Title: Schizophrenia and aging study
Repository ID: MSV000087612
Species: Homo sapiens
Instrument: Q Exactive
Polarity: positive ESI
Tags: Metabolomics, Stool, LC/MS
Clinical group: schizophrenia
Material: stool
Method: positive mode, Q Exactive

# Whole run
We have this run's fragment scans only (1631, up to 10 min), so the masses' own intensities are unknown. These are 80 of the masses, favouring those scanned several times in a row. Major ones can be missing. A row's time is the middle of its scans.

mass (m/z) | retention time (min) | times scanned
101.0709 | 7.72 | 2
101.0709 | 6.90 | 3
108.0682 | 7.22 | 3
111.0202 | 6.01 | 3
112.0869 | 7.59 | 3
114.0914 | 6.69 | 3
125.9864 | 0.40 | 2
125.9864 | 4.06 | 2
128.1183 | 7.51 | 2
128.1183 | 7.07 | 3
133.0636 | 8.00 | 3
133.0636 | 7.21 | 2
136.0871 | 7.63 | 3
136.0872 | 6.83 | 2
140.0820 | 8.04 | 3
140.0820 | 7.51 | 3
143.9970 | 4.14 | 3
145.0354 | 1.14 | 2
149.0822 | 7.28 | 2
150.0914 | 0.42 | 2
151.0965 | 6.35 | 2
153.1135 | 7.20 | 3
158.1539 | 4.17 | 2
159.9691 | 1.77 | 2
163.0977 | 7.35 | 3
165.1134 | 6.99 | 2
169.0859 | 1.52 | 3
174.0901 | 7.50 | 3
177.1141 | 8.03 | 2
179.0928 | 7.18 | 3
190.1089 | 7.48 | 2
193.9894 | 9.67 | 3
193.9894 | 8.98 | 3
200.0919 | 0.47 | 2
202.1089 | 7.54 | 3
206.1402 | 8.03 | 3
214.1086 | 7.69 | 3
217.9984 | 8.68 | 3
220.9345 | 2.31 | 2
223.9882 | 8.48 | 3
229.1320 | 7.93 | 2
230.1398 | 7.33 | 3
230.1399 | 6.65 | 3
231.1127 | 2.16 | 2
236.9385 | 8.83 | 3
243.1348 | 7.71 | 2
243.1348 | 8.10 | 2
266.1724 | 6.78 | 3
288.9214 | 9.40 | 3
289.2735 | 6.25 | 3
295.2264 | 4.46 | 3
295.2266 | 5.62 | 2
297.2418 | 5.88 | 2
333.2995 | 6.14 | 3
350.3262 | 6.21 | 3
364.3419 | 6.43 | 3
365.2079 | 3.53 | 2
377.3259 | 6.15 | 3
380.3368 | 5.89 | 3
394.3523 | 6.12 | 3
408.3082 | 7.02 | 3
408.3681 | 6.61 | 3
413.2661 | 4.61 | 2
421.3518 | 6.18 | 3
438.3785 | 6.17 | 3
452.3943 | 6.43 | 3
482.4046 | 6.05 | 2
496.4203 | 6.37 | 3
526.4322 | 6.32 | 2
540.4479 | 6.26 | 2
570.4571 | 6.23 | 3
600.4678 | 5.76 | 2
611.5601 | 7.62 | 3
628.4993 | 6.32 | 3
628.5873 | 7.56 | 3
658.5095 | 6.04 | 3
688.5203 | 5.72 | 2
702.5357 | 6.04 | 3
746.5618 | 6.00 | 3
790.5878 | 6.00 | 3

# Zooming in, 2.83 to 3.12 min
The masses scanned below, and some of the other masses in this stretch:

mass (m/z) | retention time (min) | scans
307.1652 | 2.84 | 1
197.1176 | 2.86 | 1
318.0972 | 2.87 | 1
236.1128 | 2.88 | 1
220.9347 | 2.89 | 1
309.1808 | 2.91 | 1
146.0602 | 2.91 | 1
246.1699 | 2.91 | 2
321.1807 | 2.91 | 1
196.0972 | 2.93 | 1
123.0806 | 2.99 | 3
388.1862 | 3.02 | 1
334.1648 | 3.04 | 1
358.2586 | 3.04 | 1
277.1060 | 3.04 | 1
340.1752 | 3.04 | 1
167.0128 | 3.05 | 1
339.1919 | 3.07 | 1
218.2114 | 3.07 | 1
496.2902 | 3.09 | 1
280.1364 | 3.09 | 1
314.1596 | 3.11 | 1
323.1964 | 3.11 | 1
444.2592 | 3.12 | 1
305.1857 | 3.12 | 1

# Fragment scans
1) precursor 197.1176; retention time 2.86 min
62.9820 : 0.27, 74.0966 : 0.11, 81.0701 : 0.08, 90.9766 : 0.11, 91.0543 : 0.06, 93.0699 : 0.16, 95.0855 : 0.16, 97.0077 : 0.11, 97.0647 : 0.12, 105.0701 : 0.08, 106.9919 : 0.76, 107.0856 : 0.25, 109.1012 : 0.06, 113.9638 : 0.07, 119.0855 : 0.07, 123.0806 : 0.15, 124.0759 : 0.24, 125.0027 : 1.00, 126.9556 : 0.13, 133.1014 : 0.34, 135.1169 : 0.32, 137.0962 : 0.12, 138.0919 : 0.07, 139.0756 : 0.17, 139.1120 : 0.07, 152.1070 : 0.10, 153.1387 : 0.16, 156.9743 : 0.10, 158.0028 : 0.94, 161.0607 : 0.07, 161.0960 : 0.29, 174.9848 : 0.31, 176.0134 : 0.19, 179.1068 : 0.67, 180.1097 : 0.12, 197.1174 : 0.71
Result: Ion formula C11H17O3+; adduct and structure open. Much of the strong signal is not assigned to this ion.

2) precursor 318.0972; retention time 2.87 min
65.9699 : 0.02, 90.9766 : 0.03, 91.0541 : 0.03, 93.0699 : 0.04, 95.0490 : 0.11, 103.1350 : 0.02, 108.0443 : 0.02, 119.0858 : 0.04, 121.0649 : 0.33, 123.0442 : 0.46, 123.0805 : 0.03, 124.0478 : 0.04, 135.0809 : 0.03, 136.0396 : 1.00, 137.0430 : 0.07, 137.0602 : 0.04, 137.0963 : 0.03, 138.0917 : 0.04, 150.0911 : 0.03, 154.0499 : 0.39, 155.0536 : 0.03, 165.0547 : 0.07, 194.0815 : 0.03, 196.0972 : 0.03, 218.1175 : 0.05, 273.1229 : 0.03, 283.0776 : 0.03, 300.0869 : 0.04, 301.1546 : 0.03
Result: Ion C16H16NO6+, likely [M+H]+ of C16H15NO6; structure open. Likely class: Benzene and substituted derivatives.
Peak assignments: 300.0869 C16H14NO5+ (loss of H2O); 218.1175 C13H16NO2+ (loss of C3O4); 165.0547 C9H9O3+; 154.0499 C7H8NO3+; 138.0917 C8H12NO+; 136.0396 C7H6NO2+; 123.0442 C7H7O2+; 121.0649 C8H9O+; 119.0858 C9H11+; 95.0490 C6H7O+

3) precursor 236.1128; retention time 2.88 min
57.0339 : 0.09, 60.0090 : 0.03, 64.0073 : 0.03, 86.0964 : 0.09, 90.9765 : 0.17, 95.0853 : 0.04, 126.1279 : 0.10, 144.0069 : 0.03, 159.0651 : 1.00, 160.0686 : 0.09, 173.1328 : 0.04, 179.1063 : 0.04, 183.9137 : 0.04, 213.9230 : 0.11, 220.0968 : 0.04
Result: Likely triacetin, CC(=O)OCC(COC(C)=O)OC(C)=O (C9H14O6, [M+NH4]+). This scan alone may not settle the call.
Structure candidates for C9H14O6 [M+NH4]+, most likely first: triacetin, CC(=O)OCC(COC(C)=O)OC(C)=O, p=0.84; other, p=0.16
Peak assignments: 159.0651 C7H11O4+ (loss of C2H7NO2); 95.0853 C7H11+; 57.0339 C3H5O+

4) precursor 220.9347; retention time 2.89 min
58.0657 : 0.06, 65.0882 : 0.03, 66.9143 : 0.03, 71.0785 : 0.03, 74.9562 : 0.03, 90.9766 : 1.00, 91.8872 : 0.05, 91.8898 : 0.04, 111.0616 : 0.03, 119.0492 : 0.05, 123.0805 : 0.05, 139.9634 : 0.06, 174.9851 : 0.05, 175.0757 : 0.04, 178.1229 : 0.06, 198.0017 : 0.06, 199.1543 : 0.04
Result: Reads as inorganic or metal-containing ion. This scan alone may not settle the call.

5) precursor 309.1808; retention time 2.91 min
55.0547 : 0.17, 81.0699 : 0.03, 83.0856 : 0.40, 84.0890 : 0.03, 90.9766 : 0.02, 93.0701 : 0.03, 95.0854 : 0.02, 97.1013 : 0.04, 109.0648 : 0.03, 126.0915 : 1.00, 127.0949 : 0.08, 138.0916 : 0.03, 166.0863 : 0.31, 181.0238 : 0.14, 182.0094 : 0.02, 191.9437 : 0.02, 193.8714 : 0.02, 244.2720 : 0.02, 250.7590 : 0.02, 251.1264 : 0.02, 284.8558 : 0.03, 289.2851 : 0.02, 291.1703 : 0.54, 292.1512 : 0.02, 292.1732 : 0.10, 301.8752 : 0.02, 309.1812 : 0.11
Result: Ion formula C16H25N2O4+; adduct and structure open. This scan alone may not settle the call.
Peak assignments: 309.1812 C16H25N2O4+ (precursor); 291.1703 C16H23N2O3+ (loss of H2O); 181.0238 C7H5N2O4+; 166.0863 C9H12NO2+; 126.0915 C7H12NO+; 83.0856 C6H11+; 55.0547 C4H7+

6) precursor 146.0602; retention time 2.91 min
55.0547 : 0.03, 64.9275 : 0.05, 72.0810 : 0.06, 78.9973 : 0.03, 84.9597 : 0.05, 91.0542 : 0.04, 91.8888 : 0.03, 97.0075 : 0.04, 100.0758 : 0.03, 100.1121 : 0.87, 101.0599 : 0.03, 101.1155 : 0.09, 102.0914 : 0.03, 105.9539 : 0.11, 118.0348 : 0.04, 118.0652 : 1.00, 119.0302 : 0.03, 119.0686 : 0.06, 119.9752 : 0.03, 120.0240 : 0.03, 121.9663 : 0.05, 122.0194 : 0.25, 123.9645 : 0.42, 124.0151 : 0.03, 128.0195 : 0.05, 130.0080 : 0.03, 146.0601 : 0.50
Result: Ion formula C9H8NO+; adduct and structure open. Much of the strong signal is not assigned to this ion.

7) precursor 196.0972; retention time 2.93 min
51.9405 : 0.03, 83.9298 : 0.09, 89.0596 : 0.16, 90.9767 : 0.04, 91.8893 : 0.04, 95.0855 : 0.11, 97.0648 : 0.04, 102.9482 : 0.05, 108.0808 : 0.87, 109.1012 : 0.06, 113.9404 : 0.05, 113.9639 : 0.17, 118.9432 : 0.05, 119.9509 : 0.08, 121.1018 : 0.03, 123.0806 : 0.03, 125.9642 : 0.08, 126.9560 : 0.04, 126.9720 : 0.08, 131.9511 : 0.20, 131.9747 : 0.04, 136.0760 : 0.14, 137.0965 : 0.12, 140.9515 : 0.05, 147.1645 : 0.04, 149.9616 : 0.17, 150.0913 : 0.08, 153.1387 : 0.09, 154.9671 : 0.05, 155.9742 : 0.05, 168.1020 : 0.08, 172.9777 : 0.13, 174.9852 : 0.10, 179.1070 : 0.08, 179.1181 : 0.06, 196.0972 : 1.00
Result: Tentative composition C10H14NO3+.
Structure candidates for C10H13NO3 [M+H]+, most likely first: 3-(5-formyl-2,4-dimethyl-1H-pyrrol-3-yl)propanoic acid, Cc1[nH]c(C=O)c(C)c1CCC(=O)O, p=0.13; other, p=0.87
Peak assignments: 196.0972 C10H14NO3+ (precursor); 168.1020 C9H14NO2+ (loss of CO); 150.0913 C9H12NO+ (loss of CH2O2); 137.0965 C9H13O+ (loss of CHNO2); 136.0760 C8H10NO+ (loss of C2H4O2); 109.1012 C8H13+ (loss of C2HNO3); 108.0808 C7H10N+ (loss of C3H4O3); 97.0648 C6H9O+ (loss of C4H5NO2); 95.0855 C7H11+; 89.0596 C4H9O2+

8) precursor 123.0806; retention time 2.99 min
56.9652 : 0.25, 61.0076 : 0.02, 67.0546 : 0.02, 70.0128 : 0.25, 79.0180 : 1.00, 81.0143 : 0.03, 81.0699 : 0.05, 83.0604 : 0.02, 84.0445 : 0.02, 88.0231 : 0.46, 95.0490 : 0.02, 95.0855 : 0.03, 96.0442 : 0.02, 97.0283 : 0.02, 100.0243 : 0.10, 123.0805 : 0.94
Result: Ion C8H11O+, likely [M+H]+ of C8H10O; structure open.

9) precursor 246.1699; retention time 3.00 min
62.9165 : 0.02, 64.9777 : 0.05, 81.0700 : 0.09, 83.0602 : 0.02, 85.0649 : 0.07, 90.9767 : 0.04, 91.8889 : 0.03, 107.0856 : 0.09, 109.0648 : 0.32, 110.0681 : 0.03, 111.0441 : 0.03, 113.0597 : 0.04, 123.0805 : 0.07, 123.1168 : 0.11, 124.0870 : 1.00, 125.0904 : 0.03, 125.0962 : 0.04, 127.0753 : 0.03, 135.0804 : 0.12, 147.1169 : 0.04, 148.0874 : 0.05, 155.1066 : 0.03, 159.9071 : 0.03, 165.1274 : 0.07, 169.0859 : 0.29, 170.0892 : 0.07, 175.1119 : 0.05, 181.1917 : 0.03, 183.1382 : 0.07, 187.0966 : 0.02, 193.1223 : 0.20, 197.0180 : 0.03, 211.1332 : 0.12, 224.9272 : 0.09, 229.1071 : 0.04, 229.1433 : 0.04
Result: Ion C12H24NO4+, likely [M+NH4]+ of C12H20O4; structure open.
Peak assignments: 229.1433 C12H21O4+ (loss of NH3); 211.1332 C12H19O3+ (loss of H2O + NH3); 193.1223 C12H17O2+ (loss of 2 H2O + NH3); 183.1382 C11H19O2+ (loss of CH5NO2); 175.1119 C12H15O+; 169.0859 C9H13O3+; 165.1274 C11H17O+; 135.0804 C9H11O+; 125.0962 C8H13O+; 123.1168 C9H15+; 123.0805 C8H11O+; 109.0648 C7H9O+; 107.0856 C8H11+; 85.0649 C5H9O+; 81.0700 C6H9+

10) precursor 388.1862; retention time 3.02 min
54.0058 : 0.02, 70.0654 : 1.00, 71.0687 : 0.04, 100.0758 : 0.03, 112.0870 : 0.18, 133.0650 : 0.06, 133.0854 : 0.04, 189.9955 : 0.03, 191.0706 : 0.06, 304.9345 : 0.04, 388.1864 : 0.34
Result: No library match. Formula candidates: C20H26N3O5+, score 0.86. Top candidate: [M+H]+ of C20H25N3O5. Assuming C20H26N3O5+: fragment formulas: 191.0706 C11H11O3+, 133.0650 C9H9O+, 112.0870 C5H10N3+, 70.0654 C4H8N+.

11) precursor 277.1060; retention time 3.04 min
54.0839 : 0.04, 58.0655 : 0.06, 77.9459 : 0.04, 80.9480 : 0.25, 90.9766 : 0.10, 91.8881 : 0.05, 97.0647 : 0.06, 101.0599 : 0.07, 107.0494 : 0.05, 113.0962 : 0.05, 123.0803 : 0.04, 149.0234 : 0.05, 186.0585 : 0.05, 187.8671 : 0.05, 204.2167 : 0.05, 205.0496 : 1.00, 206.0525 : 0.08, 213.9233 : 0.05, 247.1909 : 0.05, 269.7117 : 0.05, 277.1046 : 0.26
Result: Ion C15H17O5+, likely [M+H]+ of C15H16O5; structure open.
Peak assignments: 277.1046 C15H17O5+ (precursor); 205.0496 C11H9O4+ (loss of C4H8O); 149.0234 C8H5O3+; 123.0803 C8H11O+; 113.0962 C7H13O+; 107.0494 C7H7O+; 101.0599 C5H9O2+; 97.0647 C6H9O+

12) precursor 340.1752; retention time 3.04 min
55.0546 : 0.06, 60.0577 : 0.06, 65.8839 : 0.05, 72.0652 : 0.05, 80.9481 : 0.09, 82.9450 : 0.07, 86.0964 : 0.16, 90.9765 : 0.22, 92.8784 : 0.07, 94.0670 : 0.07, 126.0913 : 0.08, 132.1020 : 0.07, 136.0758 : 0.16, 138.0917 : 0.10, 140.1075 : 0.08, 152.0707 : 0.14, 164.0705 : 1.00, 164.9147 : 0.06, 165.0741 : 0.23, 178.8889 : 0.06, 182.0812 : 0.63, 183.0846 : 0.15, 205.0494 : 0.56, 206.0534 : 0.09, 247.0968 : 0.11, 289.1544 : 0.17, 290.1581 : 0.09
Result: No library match. Formula candidates: C17H26NO6+, score 0.21. Fragments with one fitting formula: 152.0707 C8H10NO2+, 140.1075 C8H14NO+, 138.0917 C8H12NO+, 136.0758 C8H10NO+, 132.1020 C6H14NO2+, 126.0913 C7H12NO+, 86.0964 C5H12N+, 55.0546 C4H7+. Often a marker: 136.0758 (tyrosine immonium), 86.0964 (leucine or isoleucine immonium); isomers are possible.

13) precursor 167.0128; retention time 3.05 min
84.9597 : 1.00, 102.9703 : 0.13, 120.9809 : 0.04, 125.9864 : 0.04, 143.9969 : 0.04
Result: Reads as inorganic or metal-containing ion.

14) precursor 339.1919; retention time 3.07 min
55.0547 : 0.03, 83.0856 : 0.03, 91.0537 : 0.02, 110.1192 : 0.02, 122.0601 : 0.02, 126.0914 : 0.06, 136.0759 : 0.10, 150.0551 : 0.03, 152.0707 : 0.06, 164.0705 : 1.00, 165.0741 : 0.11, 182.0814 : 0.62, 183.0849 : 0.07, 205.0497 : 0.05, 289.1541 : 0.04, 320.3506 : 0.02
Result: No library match. Formula candidates: C17H27N2O5+, score 0.13. Fragments with one fitting formula: 152.0707 C8H10NO2+, 136.0759 C8H10NO+, 126.0914 C7H12NO+.

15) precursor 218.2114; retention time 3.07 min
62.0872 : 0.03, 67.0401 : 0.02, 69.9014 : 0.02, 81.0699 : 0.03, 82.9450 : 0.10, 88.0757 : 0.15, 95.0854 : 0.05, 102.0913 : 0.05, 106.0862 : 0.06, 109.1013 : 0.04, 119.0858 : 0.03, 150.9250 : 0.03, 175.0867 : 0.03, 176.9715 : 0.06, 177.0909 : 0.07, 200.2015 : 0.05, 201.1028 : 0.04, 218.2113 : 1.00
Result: Ion formula C12H28NO2+; adduct and structure open.

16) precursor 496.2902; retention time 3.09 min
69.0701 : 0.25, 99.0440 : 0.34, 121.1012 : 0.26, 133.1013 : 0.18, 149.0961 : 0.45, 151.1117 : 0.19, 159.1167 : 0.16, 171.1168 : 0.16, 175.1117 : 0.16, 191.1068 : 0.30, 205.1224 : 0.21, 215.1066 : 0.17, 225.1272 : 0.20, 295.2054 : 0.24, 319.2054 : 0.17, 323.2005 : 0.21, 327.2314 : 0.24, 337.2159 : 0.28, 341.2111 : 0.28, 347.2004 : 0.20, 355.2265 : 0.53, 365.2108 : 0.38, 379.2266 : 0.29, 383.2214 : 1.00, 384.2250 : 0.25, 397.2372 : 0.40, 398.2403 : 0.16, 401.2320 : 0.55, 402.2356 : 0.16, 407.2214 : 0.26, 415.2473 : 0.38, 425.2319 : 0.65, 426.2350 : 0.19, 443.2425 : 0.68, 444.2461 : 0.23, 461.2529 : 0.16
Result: Ion C26H42NO8+, likely [M+NH4]+ of C26H38O8; structure open.
Structure candidates for C26H38O8 [M+NH4]+, most likely first: C=C1CC2C(C)(CCC(=O)O)C(C(C)(C)O)CCC2(C)C2C(=O)OC(C)(C(=O)OC)C(=O)C12C, p=0.11; C=C1CC2C(C)(CCC(=O)O)C(C(C)(C)O)CCC2(C)C2(C(=O)OC)C(=O)C(C)(O)C(=O)C12C, p=0.06; other, p=0.83
Peak assignments: 461.2529 C26H37O7+ (loss of H2O + NH3); 443.2425 C26H35O6+ (loss of 2 H2O + NH3); 425.2319 C26H33O5+; 415.2473 C25H35O5+; 407.2214 C26H31O4+; 401.2320 C24H33O5+; 397.2372 C25H33O4+; 383.2214 C24H31O4+; 379.2266 C25H31O3+; 365.2108 C24H29O3+; 355.2265 C23H31O3+; 347.2004 C24H27O2+; 337.2159 C23H29O2+; 327.2314 C22H31O2+; 319.2054 C23H27O+; 225.1272 C16H17O+; 215.1066 C14H15O2+; 205.1224 C13H17O2+; 191.1068 C12H15O2+; 175.1117 C12H15O+; 171.1168 C13H15+; 159.1167 C12H15+; 151.1117 C10H15O+; 149.0961 C10H13O+; 133.1013 C10H13+; 121.1012 C9H13+; 99.0440 C5H7O2+; 69.0701 C5H9+

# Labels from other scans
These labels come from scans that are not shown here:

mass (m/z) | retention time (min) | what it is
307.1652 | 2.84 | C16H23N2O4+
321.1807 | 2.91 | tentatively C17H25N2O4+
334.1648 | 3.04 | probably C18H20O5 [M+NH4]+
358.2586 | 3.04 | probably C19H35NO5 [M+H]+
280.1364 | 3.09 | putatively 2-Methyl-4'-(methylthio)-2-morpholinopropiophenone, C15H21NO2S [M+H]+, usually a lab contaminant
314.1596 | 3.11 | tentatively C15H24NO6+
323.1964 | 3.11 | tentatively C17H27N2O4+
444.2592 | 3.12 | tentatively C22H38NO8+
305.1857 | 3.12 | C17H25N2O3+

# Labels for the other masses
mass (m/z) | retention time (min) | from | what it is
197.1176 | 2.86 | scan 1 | probably C11H17O3+ (the spectrum may be mixed)
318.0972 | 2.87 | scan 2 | probably C16H15NO6 [M+H]+
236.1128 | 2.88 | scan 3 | likely triacetin, C9H14O6 [M+NH4]+
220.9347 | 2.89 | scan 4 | probably an inorganic or metal-containing ion
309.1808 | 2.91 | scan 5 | probably C16H25N2O4+
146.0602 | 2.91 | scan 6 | probably C9H8NO+ (the spectrum may be mixed)
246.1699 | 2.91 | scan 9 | probably C12H20O4 [M+NH4]+
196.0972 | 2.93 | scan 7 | tentatively C10H14NO3+
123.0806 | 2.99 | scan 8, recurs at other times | probably C8H10O [M+H]+ (perhaps background, or a peak's tail)
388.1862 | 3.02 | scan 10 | no label
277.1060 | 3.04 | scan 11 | probably C15H16O5 [M+H]+
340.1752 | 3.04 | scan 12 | no label
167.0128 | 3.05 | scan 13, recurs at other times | probably an inorganic or metal-containing ion (perhaps background, or a peak's tail)
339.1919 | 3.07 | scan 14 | no label
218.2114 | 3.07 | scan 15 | probably C12H28NO2+
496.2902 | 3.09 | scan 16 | probably C26H38O8 [M+NH4]+